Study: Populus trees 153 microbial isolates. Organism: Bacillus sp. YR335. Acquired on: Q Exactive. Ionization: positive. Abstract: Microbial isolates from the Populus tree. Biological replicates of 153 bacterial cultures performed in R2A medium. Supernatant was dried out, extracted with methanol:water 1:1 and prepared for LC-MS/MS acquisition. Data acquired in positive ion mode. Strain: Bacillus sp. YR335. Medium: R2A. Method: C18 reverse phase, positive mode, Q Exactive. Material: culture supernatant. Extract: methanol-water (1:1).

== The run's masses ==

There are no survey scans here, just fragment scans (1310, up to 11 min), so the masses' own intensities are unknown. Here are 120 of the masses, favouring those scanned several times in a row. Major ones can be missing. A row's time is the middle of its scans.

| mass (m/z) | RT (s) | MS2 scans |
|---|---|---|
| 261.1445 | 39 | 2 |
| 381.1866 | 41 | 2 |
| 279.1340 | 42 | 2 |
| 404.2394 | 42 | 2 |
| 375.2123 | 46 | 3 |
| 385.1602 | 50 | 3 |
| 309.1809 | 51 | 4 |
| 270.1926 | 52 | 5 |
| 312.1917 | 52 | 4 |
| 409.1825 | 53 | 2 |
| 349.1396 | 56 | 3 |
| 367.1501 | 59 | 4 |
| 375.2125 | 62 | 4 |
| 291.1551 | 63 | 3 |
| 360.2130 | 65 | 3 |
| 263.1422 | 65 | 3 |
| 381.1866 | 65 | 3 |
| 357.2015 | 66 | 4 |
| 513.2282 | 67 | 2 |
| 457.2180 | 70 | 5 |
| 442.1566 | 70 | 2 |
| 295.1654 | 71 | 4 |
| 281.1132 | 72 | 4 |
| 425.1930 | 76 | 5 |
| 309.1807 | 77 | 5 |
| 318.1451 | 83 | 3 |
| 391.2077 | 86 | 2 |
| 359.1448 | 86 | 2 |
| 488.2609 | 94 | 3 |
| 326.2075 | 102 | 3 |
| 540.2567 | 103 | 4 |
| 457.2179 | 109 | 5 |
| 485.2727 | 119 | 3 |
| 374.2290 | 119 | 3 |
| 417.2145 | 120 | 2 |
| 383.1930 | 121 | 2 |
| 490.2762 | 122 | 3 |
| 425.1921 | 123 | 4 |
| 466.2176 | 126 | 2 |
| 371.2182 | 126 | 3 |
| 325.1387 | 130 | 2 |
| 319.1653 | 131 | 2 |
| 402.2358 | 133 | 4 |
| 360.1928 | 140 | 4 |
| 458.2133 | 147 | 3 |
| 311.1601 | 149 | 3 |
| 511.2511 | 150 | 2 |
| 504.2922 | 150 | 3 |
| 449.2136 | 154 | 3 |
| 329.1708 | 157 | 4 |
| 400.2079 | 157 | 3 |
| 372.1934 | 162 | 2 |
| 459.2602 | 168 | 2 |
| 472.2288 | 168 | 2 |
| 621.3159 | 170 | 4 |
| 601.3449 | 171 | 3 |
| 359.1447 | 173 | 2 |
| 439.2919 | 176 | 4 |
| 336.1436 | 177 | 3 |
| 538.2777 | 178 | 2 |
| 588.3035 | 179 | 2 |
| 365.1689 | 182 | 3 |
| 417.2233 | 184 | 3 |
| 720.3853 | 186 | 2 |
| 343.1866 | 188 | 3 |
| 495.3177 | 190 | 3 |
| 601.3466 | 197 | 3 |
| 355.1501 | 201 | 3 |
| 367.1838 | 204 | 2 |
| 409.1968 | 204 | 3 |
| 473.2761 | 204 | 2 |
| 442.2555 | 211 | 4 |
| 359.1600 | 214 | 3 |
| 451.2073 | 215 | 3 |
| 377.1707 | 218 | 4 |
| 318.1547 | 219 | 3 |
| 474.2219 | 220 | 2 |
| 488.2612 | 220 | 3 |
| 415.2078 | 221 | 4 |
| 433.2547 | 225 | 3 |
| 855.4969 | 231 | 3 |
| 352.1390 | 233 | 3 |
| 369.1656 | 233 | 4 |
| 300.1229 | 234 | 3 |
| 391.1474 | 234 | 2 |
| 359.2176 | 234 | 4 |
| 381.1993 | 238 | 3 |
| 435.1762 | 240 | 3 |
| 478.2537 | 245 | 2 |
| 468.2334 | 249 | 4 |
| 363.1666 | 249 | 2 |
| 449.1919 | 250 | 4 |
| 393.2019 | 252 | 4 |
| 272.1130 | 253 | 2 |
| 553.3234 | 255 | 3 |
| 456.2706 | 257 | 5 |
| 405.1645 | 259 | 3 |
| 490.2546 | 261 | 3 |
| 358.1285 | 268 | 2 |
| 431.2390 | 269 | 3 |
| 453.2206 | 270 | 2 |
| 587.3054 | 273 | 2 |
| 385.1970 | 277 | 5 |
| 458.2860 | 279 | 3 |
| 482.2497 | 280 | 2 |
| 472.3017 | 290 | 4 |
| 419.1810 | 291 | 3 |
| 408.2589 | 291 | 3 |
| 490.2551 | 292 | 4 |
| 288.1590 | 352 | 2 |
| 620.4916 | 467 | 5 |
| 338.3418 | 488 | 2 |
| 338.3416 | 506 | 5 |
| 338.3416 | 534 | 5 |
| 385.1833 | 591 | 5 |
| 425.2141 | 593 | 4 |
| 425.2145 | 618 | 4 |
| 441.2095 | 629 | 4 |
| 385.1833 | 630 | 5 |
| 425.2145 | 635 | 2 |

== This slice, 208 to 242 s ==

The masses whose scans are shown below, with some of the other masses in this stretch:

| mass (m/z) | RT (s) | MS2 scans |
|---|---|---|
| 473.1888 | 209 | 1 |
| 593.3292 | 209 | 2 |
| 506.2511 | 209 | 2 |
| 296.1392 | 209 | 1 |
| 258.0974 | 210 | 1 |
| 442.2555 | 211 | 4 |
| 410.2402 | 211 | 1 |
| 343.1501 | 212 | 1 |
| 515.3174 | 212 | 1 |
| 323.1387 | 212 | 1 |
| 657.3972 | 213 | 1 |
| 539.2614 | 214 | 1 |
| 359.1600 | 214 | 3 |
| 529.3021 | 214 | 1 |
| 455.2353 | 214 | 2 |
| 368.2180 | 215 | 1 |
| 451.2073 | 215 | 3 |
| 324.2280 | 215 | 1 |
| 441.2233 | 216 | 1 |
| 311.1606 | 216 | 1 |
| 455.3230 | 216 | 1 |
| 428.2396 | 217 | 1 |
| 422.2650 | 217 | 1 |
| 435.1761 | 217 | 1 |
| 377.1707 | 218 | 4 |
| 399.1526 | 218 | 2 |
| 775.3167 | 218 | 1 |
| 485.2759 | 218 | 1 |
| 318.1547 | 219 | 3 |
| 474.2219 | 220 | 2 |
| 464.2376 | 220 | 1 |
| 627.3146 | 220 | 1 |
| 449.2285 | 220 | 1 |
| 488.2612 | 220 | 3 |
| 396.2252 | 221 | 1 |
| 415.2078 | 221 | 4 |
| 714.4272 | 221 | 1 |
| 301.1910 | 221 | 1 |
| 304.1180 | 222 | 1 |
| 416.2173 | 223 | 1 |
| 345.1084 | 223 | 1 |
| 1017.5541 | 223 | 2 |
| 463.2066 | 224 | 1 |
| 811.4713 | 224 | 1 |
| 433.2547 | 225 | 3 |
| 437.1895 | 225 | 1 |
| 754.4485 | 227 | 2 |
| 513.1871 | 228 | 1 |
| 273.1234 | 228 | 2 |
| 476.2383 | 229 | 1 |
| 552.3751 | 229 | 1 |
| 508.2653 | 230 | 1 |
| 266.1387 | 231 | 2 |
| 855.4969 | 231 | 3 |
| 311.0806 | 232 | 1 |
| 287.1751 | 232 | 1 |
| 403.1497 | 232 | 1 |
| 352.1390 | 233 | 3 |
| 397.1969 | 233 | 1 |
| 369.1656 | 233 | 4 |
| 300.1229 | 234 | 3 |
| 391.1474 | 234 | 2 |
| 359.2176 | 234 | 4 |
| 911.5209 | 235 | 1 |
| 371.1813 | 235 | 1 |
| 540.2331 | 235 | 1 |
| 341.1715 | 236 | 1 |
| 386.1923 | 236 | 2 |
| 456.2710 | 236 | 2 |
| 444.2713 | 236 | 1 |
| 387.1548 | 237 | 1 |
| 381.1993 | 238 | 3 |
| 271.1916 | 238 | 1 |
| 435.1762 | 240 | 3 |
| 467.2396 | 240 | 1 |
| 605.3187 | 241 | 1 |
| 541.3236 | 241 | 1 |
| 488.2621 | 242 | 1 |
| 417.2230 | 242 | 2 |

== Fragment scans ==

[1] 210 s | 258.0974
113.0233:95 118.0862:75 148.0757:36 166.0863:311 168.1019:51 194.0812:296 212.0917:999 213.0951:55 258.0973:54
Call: Likely formula C11H15NO6 ([M+H]+, ion C11H16NO6+). Class: Carboxylic acids and derivatives.
Fragment ions: m/z 258.0973 C11H16NO6+ precursor; m/z 212.0917 C10H14NO4+ (loss of CH2O2); m/z 194.0812 C10H12NO3+ (loss of CH2O2 + H2O); m/z 168.1019 C9H14NO2+ (loss of C2H2O4); m/z 166.0863 C9H12NO2+ (loss of C2H4O4); m/z 118.0862 C5H12NO2+ (loss of C6H4O4); m/z 113.0233 C5H5O3+ (loss of C6H11NO3)

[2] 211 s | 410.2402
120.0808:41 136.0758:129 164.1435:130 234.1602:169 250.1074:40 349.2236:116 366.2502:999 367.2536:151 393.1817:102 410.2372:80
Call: Mass differences fit CO2 to 366.2502. Low-mass fragments fit 164.1435 C11H18N+, 136.0758 C8H10NO+. Formula: undetermined. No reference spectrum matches.

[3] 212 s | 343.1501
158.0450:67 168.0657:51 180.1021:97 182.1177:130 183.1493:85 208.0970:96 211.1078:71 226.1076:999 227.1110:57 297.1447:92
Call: Likely formula C15H22N2O7 ([M+H]+, ion C15H23N2O7+).
Fragment ions: m/z 297.1447 C14H21N2O5+ (loss of CH2O2); m/z 226.1076 C11H16NO4+ (loss of C4H7NO3); m/z 211.1078 C10H15N2O3+ (loss of C5H8O4); m/z 208.0970 C11H14NO3+ (loss of C4H9NO4); m/z 183.1493 C10H19N2O+ (loss of C5H4O6); m/z 182.1177 C10H16NO2+ (loss of C5H7NO5); m/z 180.1021 C10H14NO2+ (loss of C5H9NO5); m/z 168.0657 C8H10NO3+ (loss of C7H13NO4); m/z 158.0450 C6H8NO4+ (loss of C9H15NO3)

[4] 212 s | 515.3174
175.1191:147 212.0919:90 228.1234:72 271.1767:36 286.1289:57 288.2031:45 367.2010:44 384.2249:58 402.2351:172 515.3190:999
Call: Likely formula C23H42N6O7 ([M+H]+, ion C23H43N6O7+). Class: Polypeptides.
Fragment ions: m/z 515.3190 C23H43N6O7+ precursor; m/z 402.2351 C17H32N5O6+ (loss of C6H11NO); m/z 384.2249 C17H30N5O5+ (loss of C6H13NO2); m/z 288.2031 C12H26N5O3+; m/z 286.1289 C13H20NO6+; m/z 271.1767 C12H23N4O3+; m/z 228.1234 C11H18NO4+; m/z 212.0919 C10H14NO4+; m/z 175.1191 C6H15N4O2+

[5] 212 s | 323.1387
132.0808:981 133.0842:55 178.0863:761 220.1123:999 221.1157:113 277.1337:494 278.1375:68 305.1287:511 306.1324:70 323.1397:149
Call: Likely formula C19H18N2O3 ([M+H]+, ion C19H19N2O3+).
Fragment ions: m/z 323.1397 C19H19N2O3+ precursor; m/z 305.1287 C19H17N2O2+ (loss of H2O); m/z 277.1337 C18H17N2O+ (loss of CH2O2); m/z 220.1123 C16H14N+ (loss of C3H5NO3); m/z 178.0863 C10H12NO2+ (loss of C9H7NO); m/z 132.0808 C9H10N+ (loss of C10H9NO3)
Candidates for C19H18N2O3 [M+H]+, with the chance of each: O=C(CNC(Cc1ccccc1)C(=O)O)c1c[nH]c2ccccc12 (in silico) (0.19); something else (0.81)

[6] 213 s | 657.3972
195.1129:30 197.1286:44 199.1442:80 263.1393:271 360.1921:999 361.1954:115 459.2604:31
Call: Likely CC(C)C(N)C(=O)NC(C(=O)NC(C(=O)N1CCCC1C(=O)N1CCCC1C(=O)NC(Cc1ccccc1)C(=O)O)C(C)C)C(C)C or a close isomer (C34H52N6O7, [M+H]+). Class: Polypeptides.
Fragment ions: m/z 360.1921 C19H26N3O4+; m/z 263.1393 C14H19N2O3+; m/z 199.1442 C10H19N2O2+; m/z 197.1286 C10H17N2O2+

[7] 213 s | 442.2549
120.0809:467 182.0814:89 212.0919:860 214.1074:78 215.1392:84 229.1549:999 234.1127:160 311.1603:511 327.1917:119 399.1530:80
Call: Likely formula C21H35N3O7 ([M+H]+, ion C21H36N3O7+).
Fragment ions: m/z 327.1917 C16H27N2O5+ (loss of C5H9NO2); m/z 311.1603 C15H23N2O5+ (loss of C6H13NO2); m/z 234.1127 C13H16NO3+; m/z 229.1549 C11H21N2O3+; m/z 215.1392 C10H19N2O3+; m/z 214.1074 C10H16NO4+; m/z 212.0919 C10H14NO4+; m/z 182.0814 C9H12NO3+

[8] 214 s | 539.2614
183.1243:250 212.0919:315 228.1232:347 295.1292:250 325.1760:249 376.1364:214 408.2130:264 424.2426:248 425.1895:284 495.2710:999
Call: Likely formula C27H34N6O6 ([M+H]+, ion C27H35N6O6+).
Fragment ions: m/z 495.2710 C26H35N6O4+ (loss of CO2); m/z 408.2130 C20H30N3O6+ (loss of C7H5N3); m/z 376.1364 C17H20N4O6+•; m/z 325.1760 C16H25N2O5+; m/z 228.1232 C11H18NO4+; m/z 212.0919 C10H14NO4+; m/z 183.1243 C8H15N4O+

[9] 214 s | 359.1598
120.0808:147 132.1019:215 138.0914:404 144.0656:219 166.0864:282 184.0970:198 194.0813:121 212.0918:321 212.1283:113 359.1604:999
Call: The ion is C19H23N2O5+.
Fragment ions: m/z 359.1604 C19H23N2O5+ precursor; m/z 212.1283 C11H18NO3+ (loss of C8H5NO2); m/z 212.0918 C10H14NO4+ (loss of C9H9NO); m/z 194.0813 C10H12NO3+ (loss of C9H11NO2); m/z 184.0970 C9H14NO3+ (loss of C10H9NO2); m/z 166.0864 C9H12NO2+ (loss of C10H11NO3); m/z 144.0656 C6H10NO3+; m/z 138.0914 C8H12NO+; m/z 132.1019 C6H14NO2+

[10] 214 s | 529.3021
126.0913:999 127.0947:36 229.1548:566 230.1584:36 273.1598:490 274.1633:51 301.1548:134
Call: Low-mass fragments fit 126.0913 C7H12NO+. Ranked ion formulas (unconfirmed): C28H41N4O6+, score 0.19. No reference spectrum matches.

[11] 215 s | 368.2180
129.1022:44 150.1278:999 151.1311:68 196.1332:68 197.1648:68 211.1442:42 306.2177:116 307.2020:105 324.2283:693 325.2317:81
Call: Ion formula probably C18H30N3O5+. Another ion of the same compound would help confirm this.
Fragment ions: m/z 324.2283 C17H30N3O3+ (loss of CO2); m/z 307.2020 C17H27N2O3+ (loss of CH3NO2); m/z 306.2177 C17H28N3O2+ (loss of CH2O3); m/z 211.1442 C11H19N2O2+ (loss of C7H11NO3); m/z 197.1648 C11H21N2O+ (loss of C7H9NO4); m/z 196.1332 C11H18NO2+ (loss of C7H12N2O3); m/z 150.1278 C10H16N+

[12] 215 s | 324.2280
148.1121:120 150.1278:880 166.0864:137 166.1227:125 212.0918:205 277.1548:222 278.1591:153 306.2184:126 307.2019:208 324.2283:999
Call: Ion formula probably C17H30N3O3+.
Fragment ions: m/z 324.2283 C17H30N3O3+ precursor; m/z 307.2019 C17H27N2O3+ (loss of NH3); m/z 306.2184 C17H28N3O2+ (loss of H2O); m/z 166.1227 C10H16NO+ (loss of C7H14N2O2); m/z 166.0864 C9H12NO2+ (loss of C8H18N2O); m/z 150.1278 C10H16N+ (loss of C7H14N2O3); m/z 148.1121 C10H14N+ (loss of C7H16N2O3)

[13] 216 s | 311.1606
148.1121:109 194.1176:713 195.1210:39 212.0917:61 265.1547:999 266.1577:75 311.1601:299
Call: Ion formula probably C15H23N2O5+.
Fragment ions: m/z 311.1601 C15H23N2O5+ precursor; m/z 265.1547 C14H21N2O3+ (loss of CH2O2); m/z 212.0917 C10H14NO4+ (loss of C5H9NO); m/z 194.1176 C11H16NO2+ (loss of C4H7NO3); m/z 148.1121 C10H14N+ (loss of C5H9NO5)

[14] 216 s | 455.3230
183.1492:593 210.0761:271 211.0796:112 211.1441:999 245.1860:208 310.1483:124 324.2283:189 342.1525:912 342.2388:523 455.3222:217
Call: Likely formula C23H42N4O5 ([M+H]+, ion C23H43N4O5+).
Fragment ions: m/z 455.3222 C23H43N4O5+ precursor; m/z 342.2388 C17H32N3O4+ (loss of C6H11NO); m/z 324.2283 C17H30N3O3+ (loss of C6H13NO2); m/z 245.1860 C12H25N2O3+; m/z 211.1441 C11H19N2O2+; m/z 210.0761 C10H12NO4+; m/z 183.1492 C10H19N2O+

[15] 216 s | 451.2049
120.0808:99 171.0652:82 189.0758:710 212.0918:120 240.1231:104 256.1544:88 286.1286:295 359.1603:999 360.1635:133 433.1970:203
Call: Likely formula C22H30N2O8 ([M+H]+, ion C22H31N2O8+). Class: Carboxylic acids and derivatives.
Fragment ions: m/z 433.1970 C22H29N2O7+ (loss of H2O); m/z 359.1603 C19H23N2O5+ (loss of C3H8O3); m/z 286.1286 C13H20NO6+ (loss of C9H11NO2); m/z 256.1544 C13H22NO4+ (loss of C9H9NO4); m/z 240.1231 C12H18NO4+; m/z 212.0918 C10H14NO4+; m/z 189.0758 C8H13O5+; m/z 171.0652 C8H11O4+

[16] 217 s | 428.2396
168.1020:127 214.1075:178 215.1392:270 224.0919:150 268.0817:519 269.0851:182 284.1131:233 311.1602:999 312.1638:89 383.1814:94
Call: Likely formula C20H33N3O7 ([M+H]+, ion C20H34N3O7+). A better scan would help confirm this.
Fragment ions: m/z 383.1814 C18H27N2O7+ (loss of C2H7N); m/z 311.1602 C15H23N2O5+ (loss of C5H11NO2); m/z 284.1131 C13H18NO6+ (loss of C7H16N2O); m/z 268.0817 C12H14NO6+ (loss of C8H20N2O); m/z 224.0919 C11H14NO4+; m/z 215.1392 C10H19N2O3+; m/z 214.1075 C10H16NO4+; m/z 168.1020 C9H14NO2+

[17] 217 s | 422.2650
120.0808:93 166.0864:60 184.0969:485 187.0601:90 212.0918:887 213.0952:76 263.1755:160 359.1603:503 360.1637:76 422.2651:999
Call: Ion formula probably C22H36N3O5+. Another ion of the same compound would help confirm this.
Fragment ions: m/z 422.2651 C22H36N3O5+ precursor; m/z 263.1755 C15H23N2O2+ (loss of C7H13NO3); m/z 212.0918 C10H14NO4+; m/z 187.0601 C8H11O5+; m/z 184.0969 C9H14NO3+; m/z 166.0864 C9H12NO2+

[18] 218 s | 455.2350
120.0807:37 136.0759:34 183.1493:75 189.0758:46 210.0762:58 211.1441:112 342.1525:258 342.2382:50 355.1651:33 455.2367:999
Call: Likely formula C20H36N2O8 ([M+Na]+, ion C20H36N2NaO8+). Another ion of the same compound would help confirm this.
Fragment ions: m/z 455.2367 C20H36N2NaO8+ precursor; m/z 342.1525 C14H25NNaO7+ (loss of C6H11NO); m/z 211.1441 C11H19N2O2+; m/z 210.0762 C10H12NO4+; m/z 189.0758 C8H13O5+; m/z 183.1493 C10H19N2O+; m/z 136.0759 C8H10NO+

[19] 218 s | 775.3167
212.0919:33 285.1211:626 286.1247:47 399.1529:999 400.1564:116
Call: The ion is C38H48N4NaO12+. Class: Carboxylic acids and derivatives.
Fragment ions: m/z 399.1529 C19H24N2NaO6+; m/z 285.1211 C14H18N2NaO3+

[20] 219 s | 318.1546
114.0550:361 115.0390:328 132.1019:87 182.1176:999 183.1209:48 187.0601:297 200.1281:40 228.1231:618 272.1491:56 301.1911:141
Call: Likely formula C14H23NO7 ([M+H]+, ion C14H24NO7+). Class: Carboxylic acids and derivatives.
Fragment ions: m/z 272.1491 C13H22NO5+ (loss of CH2O2); m/z 228.1231 C11H18NO4+ (loss of C3H6O3); m/z 187.0601 C8H11O5+ (loss of C6H13NO2); m/z 182.1176 C10H16NO2+ (loss of C4H8O5); m/z 132.1019 C6H14NO2+ (loss of C8H10O5); m/z 115.0390 C5H7O3+; m/z 114.0550 C5H8NO2+

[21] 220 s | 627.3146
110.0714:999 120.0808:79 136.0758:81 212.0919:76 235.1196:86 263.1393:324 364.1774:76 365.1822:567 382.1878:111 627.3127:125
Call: Low-mass fragments fit 136.0758 C8H10NO+, 110.0714 C5H8N3+. Commonly read as 110.0714 (histidine immonium), though other structures fit. Formula: undetermined. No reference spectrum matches.

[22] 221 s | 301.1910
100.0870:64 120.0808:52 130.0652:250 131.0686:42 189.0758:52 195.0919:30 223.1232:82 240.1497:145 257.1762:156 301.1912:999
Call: Likely formula C18H24N2O2 ([M+H]+, ion C18H25N2O2+).

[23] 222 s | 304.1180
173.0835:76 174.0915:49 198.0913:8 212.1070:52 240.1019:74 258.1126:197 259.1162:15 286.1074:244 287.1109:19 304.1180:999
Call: The ion is C16H18NO5+. Class: Carboxylic acids and derivatives.
Fragment ions: m/z 304.1180 C16H18NO5+ precursor; m/z 286.1074 C16H16NO4+ (loss of H2O); m/z 258.1126 C15H16NO3+ (loss of CH2O2); m/z 240.1019 C15H14NO2+ (loss of CH2O2 + H2O); m/z 212.1070 C14H14NO+ (loss of C2H4O4); m/z 174.0915 C11H12NO+ (loss of C5H6O4); m/z 173.0835 C11H11NO+•

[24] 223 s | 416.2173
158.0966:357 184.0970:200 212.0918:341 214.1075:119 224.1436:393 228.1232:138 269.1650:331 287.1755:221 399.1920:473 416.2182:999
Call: Ion formula probably C22H30N3O5+.
Fragment ions: m/z 416.2182 C22H30N3O5+ precursor; m/z 399.1920 C22H27N2O5+ (loss of NH3); m/z 287.1755 C17H23N2O2+ (loss of C5H7NO3); m/z 269.1650 C17H21N2O+ (loss of C5H9NO4); m/z 228.1232 C11H18NO4+ (loss of C11H12N2O); m/z 224.1436 C16H18N+ (loss of C6H12N2O5); m/z 214.1075 C10H16NO4+; m/z 212.0918 C10H14NO4+; m/z 184.0970 C9H14NO3+; m/z 158.0966 C11H12N+

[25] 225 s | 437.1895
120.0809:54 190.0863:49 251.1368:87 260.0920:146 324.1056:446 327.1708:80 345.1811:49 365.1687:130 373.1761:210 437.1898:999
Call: Likely formula C19H30N2O8 ([M+Na]+, ion C19H30N2NaO8+). Another ion of the same compound would help confirm this.
Fragment ions: m/z 437.1898 C19H30N2NaO8+ precursor; m/z 365.1687 C16H26N2NaO6+ (loss of C3H4O2); m/z 345.1811 C19H25N2O4+; m/z 324.1056 C13H19NNaO7+ (loss of C6H11NO); m/z 251.1368 C11H20N2NaO3+ (loss of C8H10O5); m/z 190.0863 C11H12NO2+

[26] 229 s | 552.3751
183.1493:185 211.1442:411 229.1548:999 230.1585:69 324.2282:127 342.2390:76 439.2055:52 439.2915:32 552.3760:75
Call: Likely formula C28H49N5O6 ([M+H]+, ion C28H50N5O6+). Class: Carboxylic acids and derivatives.
Fragment ions: m/z 552.3760 C28H50N5O6+ precursor; m/z 342.2390 C17H32N3O4+; m/z 324.2282 C17H30N3O3+; m/z 229.1548 C11H21N2O3+; m/z 211.1442 C11H19N2O2+; m/z 183.1493 C10H19N2O+
Candidates for C28H49N5O6 [M+H]+, with the chance of each: CC(C)CC(N)C(=O)N1CCCC1C(=O)NC(CC(C)C)C(=O)N1CCCC1C(=O)NC(CC(C)C)C(=O)O (0.33); CCC(C)C(N)C(=O)N1CCCC1C(=O)NC(C(=O)N1CCCC1C(=O)NC(C(=O)O)C(C)CC)C(C)CC (in silico) (0.10); something else (0.57)

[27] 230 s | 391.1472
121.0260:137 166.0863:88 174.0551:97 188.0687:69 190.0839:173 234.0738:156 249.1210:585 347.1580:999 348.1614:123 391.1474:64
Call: Likely formula C17H24N2O7 ([M+Na]+, ion C17H24N2NaO7+).
Fragment ions: m/z 391.1474 C17H24N2NaO7+ precursor; m/z 347.1580 C16H24N2NaO5+ (loss of CO2); m/z 249.1210 C11H18N2NaO3+ (loss of C6H6O4); m/z 234.0738 C10H13NNaO4+ (loss of C7H11NO3); m/z 190.0839 C9H13NNaO2+; m/z 188.0687 C9H11NNaO2+; m/z 174.0551 C10H8NO2+; m/z 166.0863 C9H12NO2+; m/z 121.0260 C5H6NaO2+

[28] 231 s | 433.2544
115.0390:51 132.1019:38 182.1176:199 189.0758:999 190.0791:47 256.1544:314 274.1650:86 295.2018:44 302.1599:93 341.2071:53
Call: Likely formula C20H36N2O8 ([M+H]+, ion C20H37N2O8+). Class: Carboxylic acids and derivatives.
Fragment ions: m/z 341.2071 C17H29N2O5+ (loss of C3H8O3); m/z 302.1599 C14H24NO6+ (loss of C6H13NO2); m/z 295.2018 C16H27N2O3+ (loss of C4H10O5); m/z 274.1650 C13H24NO5+ (loss of C7H13NO3); m/z 256.1544 C13H22NO4+ (loss of C7H15NO4); m/z 189.0758 C8H13O5+; m/z 182.1176 C10H16NO2+; m/z 115.0390 C5H7O3+

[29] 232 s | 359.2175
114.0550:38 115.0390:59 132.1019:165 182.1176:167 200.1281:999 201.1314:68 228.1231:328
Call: Likely formula C17H30N2O6 ([M+H]+, ion C17H31N2O6+). Class: Carboxylic acids and derivatives.
Fragment ions: m/z 228.1231 C11H18NO4+ (loss of C6H13NO2); m/z 200.1281 C10H18NO3+ (loss of C7H13NO3); m/z 182.1176 C10H16NO2+ (loss of C7H15NO4); m/z 132.1019 C6H14NO2+; m/z 115.0390 C5H7O3+

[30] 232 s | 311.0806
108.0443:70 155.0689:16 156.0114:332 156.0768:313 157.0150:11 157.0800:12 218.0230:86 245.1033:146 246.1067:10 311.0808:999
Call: Level 2: Sulfadimethoxine | C12H14N4O4S | [M+H]+ | c1c(NS(=O)(=O)c2ccc(N)cc2)nc(OC)nc1OC Stereochemistry is not determined. Belongs to Benzenoids / Benzene and substituted derivatives.
Fragment ions: m/z 311.0808 C12H15N4O4S+ precursor; m/z 245.1033 C12H13N4O2+ (loss of H2O2S); m/z 218.0230 C6H8N3O4S+ (piece *S(=O)(=O)Nc1cc(OC)nc(OC)n1); m/z 156.0768 C6H10N3O2+ (piece *Nc1cc(OC)nc(OC)n1); m/z 156.0114 C6H6NO2S+ (piece *S(=O)(=O)c1ccc(N)cc1); m/z 108.0443 C6H6NO+

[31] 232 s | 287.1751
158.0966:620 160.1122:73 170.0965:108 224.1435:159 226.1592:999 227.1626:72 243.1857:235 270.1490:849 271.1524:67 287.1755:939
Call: Likely formula C17H22N2O2 ([M+H]+, ion C17H23N2O2+).
Fragment ions: m/z 287.1755 C17H23N2O2+ precursor; m/z 270.1490 C17H20NO2+ (loss of NH3); m/z 243.1857 C16H23N2+ (loss of CO2); m/z 226.1592 C16H20N+ (loss of CH3NO2); m/z 224.1435 C16H18N+ (loss of CH5NO2); m/z 170.0965 C12H12N+ (loss of C5H11NO2); m/z 160.1122 C11H14N+ (loss of C6H9NO2); m/z 158.0966 C11H12N+ (loss of C6H11NO2)

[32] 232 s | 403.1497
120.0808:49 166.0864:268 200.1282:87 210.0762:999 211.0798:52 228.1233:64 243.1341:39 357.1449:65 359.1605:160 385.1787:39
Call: Likely formula C20H22N2O7 ([M+H]+, ion C20H23N2O7+). Class: Carboxylic acids and derivatives.
Fragment ions: m/z 359.1605 C19H23N2O5+ (loss of CO2); m/z 357.1449 C19H21N2O5+ (loss of CH2O2); m/z 228.1233 C11H18NO4+ (loss of C9H5NO3); m/z 210.0762 C10H12NO4+ (loss of C10H11NO3); m/z 200.1282 C10H18NO3+; m/z 166.0864 C9H12NO2+

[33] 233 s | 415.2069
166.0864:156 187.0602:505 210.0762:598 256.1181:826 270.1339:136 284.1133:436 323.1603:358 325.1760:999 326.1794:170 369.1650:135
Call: Appears at about the same time as scan 25, and together they fit one molecule, C19H30N2O8, as [M+Na]+ there and [M+H]+ here. So this ion is probably C19H31N2O8+.
Fragment ions: m/z 369.1650 C17H25N2O7+ (loss of C2H6O); m/z 325.1760 C16H25N2O5+ (loss of C3H6O3); m/z 323.1603 C16H23N2O5+ (loss of C3H8O3); m/z 284.1133 C13H18NO6+ (loss of C6H13NO2); m/z 270.1339 C13H20NO5+ (loss of C6H11NO3); m/z 256.1181 C12H18NO5+ (loss of C7H13NO3); m/z 210.0762 C10H12NO4+; m/z 187.0602 C8H11O5+; m/z 166.0864 C9H12NO2+

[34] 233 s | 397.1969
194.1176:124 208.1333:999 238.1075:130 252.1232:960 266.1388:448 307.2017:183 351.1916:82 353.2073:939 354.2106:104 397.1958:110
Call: Likely formula C19H28N2O7 ([M+H]+, ion C19H29N2O7+). Class: Carboxylic acids and derivatives.
Fragment ions: m/z 397.1958 C19H29N2O7+ precursor; m/z 353.2073 C18H29N2O5+ (loss of CO2); m/z 351.1916 C18H27N2O5+ (loss of CH2O2); m/z 307.2017 C17H27N2O3+ (loss of C2H2O4); m/z 266.1388 C14H20NO4+ (loss of C5H9NO3); m/z 252.1232 C13H18NO4+ (loss of C6H11NO3); m/z 238.1075 C12H16NO4+ (loss of C7H13NO3); m/z 208.1333 C12H18NO2+ (loss of C7H11NO5); m/z 194.1176 C11H16NO2+

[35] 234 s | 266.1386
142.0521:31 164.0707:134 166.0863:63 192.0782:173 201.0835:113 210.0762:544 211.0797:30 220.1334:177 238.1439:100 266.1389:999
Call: The ion is C14H20NO4+.
Fragment ions: m/z 266.1389 C14H20NO4+ precursor; m/z 238.1439 C13H20NO3+ (loss of CO); m/z 220.1334 C13H18NO2+ (loss of CH2O2); m/z 210.0762 C10H12NO4+ (loss of C4H8); m/z 192.0782 C11H12O3+•; m/z 166.0863 C9H12NO2+ (loss of C5H8O2); m/z 164.0707 C9H10NO2+ (loss of C5H10O2)

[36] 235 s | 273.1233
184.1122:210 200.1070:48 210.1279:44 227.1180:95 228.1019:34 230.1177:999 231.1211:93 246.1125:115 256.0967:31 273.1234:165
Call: Likely formula C15H16N2O3 ([M+H]+, ion C15H17N2O3+).
Fragment ions: m/z 273.1234 C15H17N2O3+ precursor; m/z 246.1125 C14H16NO3+ (loss of HCN); m/z 230.1177 C14H16NO2+ (loss of HNCO); m/z 227.1180 C14H15N2O+ (loss of CH2O2); m/z 200.1070 C13H14NO+ (loss of C2H3NO2); m/z 184.1122 C13H14N+ (loss of C2H3NO3)

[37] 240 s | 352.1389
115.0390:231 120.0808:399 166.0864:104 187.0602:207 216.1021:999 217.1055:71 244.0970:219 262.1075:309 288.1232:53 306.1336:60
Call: Likely formula C17H21NO7 ([M+H]+, ion C17H22NO7+). Class: Carboxylic acids and derivatives.
Fragment ions: m/z 306.1336 C16H20NO5+ (loss of CH2O2); m/z 288.1232 C16H18NO4+ (loss of CH2O2 + H2O); m/z 262.1075 C14H16NO4+ (loss of C3H6O3); m/z 244.0970 C14H14NO3+ (loss of C3H8O4); m/z 216.1021 C13H14NO2+ (loss of C4H8O5); m/z 187.0602 C8H11O5+ (loss of C9H11NO2); m/z 166.0864 C9H12NO2+ (loss of C8H10O5); m/z 115.0390 C5H7O3+

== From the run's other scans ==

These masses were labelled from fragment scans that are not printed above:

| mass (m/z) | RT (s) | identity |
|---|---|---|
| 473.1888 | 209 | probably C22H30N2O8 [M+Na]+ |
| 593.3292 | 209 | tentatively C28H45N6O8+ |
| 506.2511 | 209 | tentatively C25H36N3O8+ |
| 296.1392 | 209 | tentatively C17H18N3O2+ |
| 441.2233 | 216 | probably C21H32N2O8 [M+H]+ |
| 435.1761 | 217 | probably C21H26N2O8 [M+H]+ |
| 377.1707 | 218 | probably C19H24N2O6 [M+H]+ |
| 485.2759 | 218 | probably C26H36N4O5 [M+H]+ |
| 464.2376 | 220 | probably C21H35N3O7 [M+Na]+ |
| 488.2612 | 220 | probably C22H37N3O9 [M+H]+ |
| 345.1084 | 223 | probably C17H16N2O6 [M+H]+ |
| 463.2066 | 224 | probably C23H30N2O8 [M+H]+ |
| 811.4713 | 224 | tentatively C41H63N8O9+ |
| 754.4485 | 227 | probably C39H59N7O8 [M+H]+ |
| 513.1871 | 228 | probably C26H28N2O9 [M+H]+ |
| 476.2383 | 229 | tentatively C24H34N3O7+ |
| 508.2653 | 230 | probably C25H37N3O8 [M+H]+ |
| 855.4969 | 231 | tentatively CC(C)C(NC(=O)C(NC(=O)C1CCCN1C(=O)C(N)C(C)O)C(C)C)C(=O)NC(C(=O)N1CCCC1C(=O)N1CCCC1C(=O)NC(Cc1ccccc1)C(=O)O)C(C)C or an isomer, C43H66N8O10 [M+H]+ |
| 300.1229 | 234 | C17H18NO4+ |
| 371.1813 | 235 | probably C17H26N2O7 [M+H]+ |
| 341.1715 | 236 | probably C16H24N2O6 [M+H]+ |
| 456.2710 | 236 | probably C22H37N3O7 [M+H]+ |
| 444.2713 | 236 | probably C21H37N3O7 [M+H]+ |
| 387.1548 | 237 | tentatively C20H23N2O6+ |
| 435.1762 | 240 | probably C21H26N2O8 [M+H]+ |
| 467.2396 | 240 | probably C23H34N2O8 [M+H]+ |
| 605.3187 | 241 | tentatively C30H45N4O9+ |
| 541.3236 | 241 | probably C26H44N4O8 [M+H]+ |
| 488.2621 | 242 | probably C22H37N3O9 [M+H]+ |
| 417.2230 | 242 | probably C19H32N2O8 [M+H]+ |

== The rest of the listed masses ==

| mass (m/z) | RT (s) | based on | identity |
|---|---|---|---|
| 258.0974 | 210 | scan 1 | probably C11H15NO6 [M+H]+ |
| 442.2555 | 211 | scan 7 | probably C21H35N3O7 [M+H]+ |
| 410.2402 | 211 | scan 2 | unlabelled |
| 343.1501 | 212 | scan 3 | probably C15H22N2O7 [M+H]+ |
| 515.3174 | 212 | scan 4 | probably C23H42N6O7 [M+H]+ |
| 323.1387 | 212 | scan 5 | probably C19H18N2O3 [M+H]+ |
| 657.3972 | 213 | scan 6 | likely CC(C)C(N)C(=O)NC(C(=O)NC(C(=O)N1CCCC1C(=O)N1CCCC1C(=O)NC(Cc1ccccc1)C(=O)O)C(C)C)C(C)C or an isomer, C34H52N6O7 [M+H]+ |
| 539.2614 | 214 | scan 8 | probably C27H34N6O6 [M+H]+ |
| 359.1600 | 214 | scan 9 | C19H23N2O5+ |
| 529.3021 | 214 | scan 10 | unlabelled |
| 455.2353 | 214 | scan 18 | probably C20H36N2O8 [M+Na]+ |
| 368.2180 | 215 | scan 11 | tentatively C18H30N3O5+ |
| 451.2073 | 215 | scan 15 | probably C22H30N2O8 [M+H]+ |
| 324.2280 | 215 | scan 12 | tentatively C17H30N3O3+ |
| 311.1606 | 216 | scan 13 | tentatively C15H23N2O5+ |
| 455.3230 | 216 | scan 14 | probably C23H42N4O5 [M+H]+ |
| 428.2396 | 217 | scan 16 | probably C20H33N3O7 [M+H]+ |
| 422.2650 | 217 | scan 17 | tentatively C22H36N3O5+ |
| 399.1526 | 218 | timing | probably [M+Na]+ of the molecule that gives 377.1707 (C19H24N2O6) |
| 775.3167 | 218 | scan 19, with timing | probably [2M+Na]+ of the molecule that gives 377.1707 (C19H24N2O6) |
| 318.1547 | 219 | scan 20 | probably C14H23NO7 [M+H]+ |
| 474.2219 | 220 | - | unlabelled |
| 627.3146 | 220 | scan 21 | unlabelled |
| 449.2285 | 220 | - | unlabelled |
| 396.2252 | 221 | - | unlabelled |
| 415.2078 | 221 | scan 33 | probably C19H30N2O8 [M+H]+ |
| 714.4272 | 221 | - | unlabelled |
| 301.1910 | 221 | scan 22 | probably C18H24N2O2 [M+H]+ |
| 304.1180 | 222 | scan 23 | C16H18NO5+ |
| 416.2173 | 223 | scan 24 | tentatively C22H30N3O5+ |
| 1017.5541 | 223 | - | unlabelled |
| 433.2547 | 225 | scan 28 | probably C20H36N2O8 [M+H]+ |
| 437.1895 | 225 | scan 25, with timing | probably [M+Na]+ of the molecule that gives 415.2078 (C19H30N2O8) |
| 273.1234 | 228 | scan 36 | probably C15H16N2O3 [M+H]+ |
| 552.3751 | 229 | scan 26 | probably C28H49N5O6 [M+H]+ |
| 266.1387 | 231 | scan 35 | C14H20NO4+ |
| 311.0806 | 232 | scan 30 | putatively Sulfadimethoxine, C12H14N4O4S [M+H]+, often an added standard |
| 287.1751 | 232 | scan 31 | probably C17H22N2O2 [M+H]+ |
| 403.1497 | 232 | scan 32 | probably C20H22N2O7 [M+H]+ |
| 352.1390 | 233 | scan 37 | probably C17H21NO7 [M+H]+ |
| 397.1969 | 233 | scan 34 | probably C19H28N2O7 [M+H]+ |
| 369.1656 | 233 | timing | probably [M+H]+ of the molecule that gives 391.1474 (C17H24N2O7) |
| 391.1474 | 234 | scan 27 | probably C17H24N2O7 [M+Na]+ |
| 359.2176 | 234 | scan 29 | probably C17H30N2O6 [M+H]+ |
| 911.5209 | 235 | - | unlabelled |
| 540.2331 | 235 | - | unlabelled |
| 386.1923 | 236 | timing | probably [M+NH4]+ of the molecule that gives 391.1474 (C17H24N2O7) |
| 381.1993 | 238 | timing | probably [M+Na]+ of the molecule that gives 359.2176 (C17H30N2O6) |
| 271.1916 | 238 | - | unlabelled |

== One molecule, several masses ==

- At 218 s, 3 masses probably come from one molecule, C19H24N2O6: 377.1707 [M+H]+, 399.1526 [M+Na]+ and 775.3167 [2M+Na]+.
- At 221 s, 2 masses probably come from one molecule, C19H30N2O8: 415.2078 [M+H]+ and 437.1895 [M+Na]+.
- At 234 s, 3 masses probably come from one molecule, C17H24N2O7: 391.1474 [M+Na]+, 369.1656 [M+H]+ and 386.1923 [M+NH4]+.
- At 234 s, 2 masses probably come from one molecule, C17H30N2O6: 359.2176 [M+H]+ and 381.1993 [M+Na]+.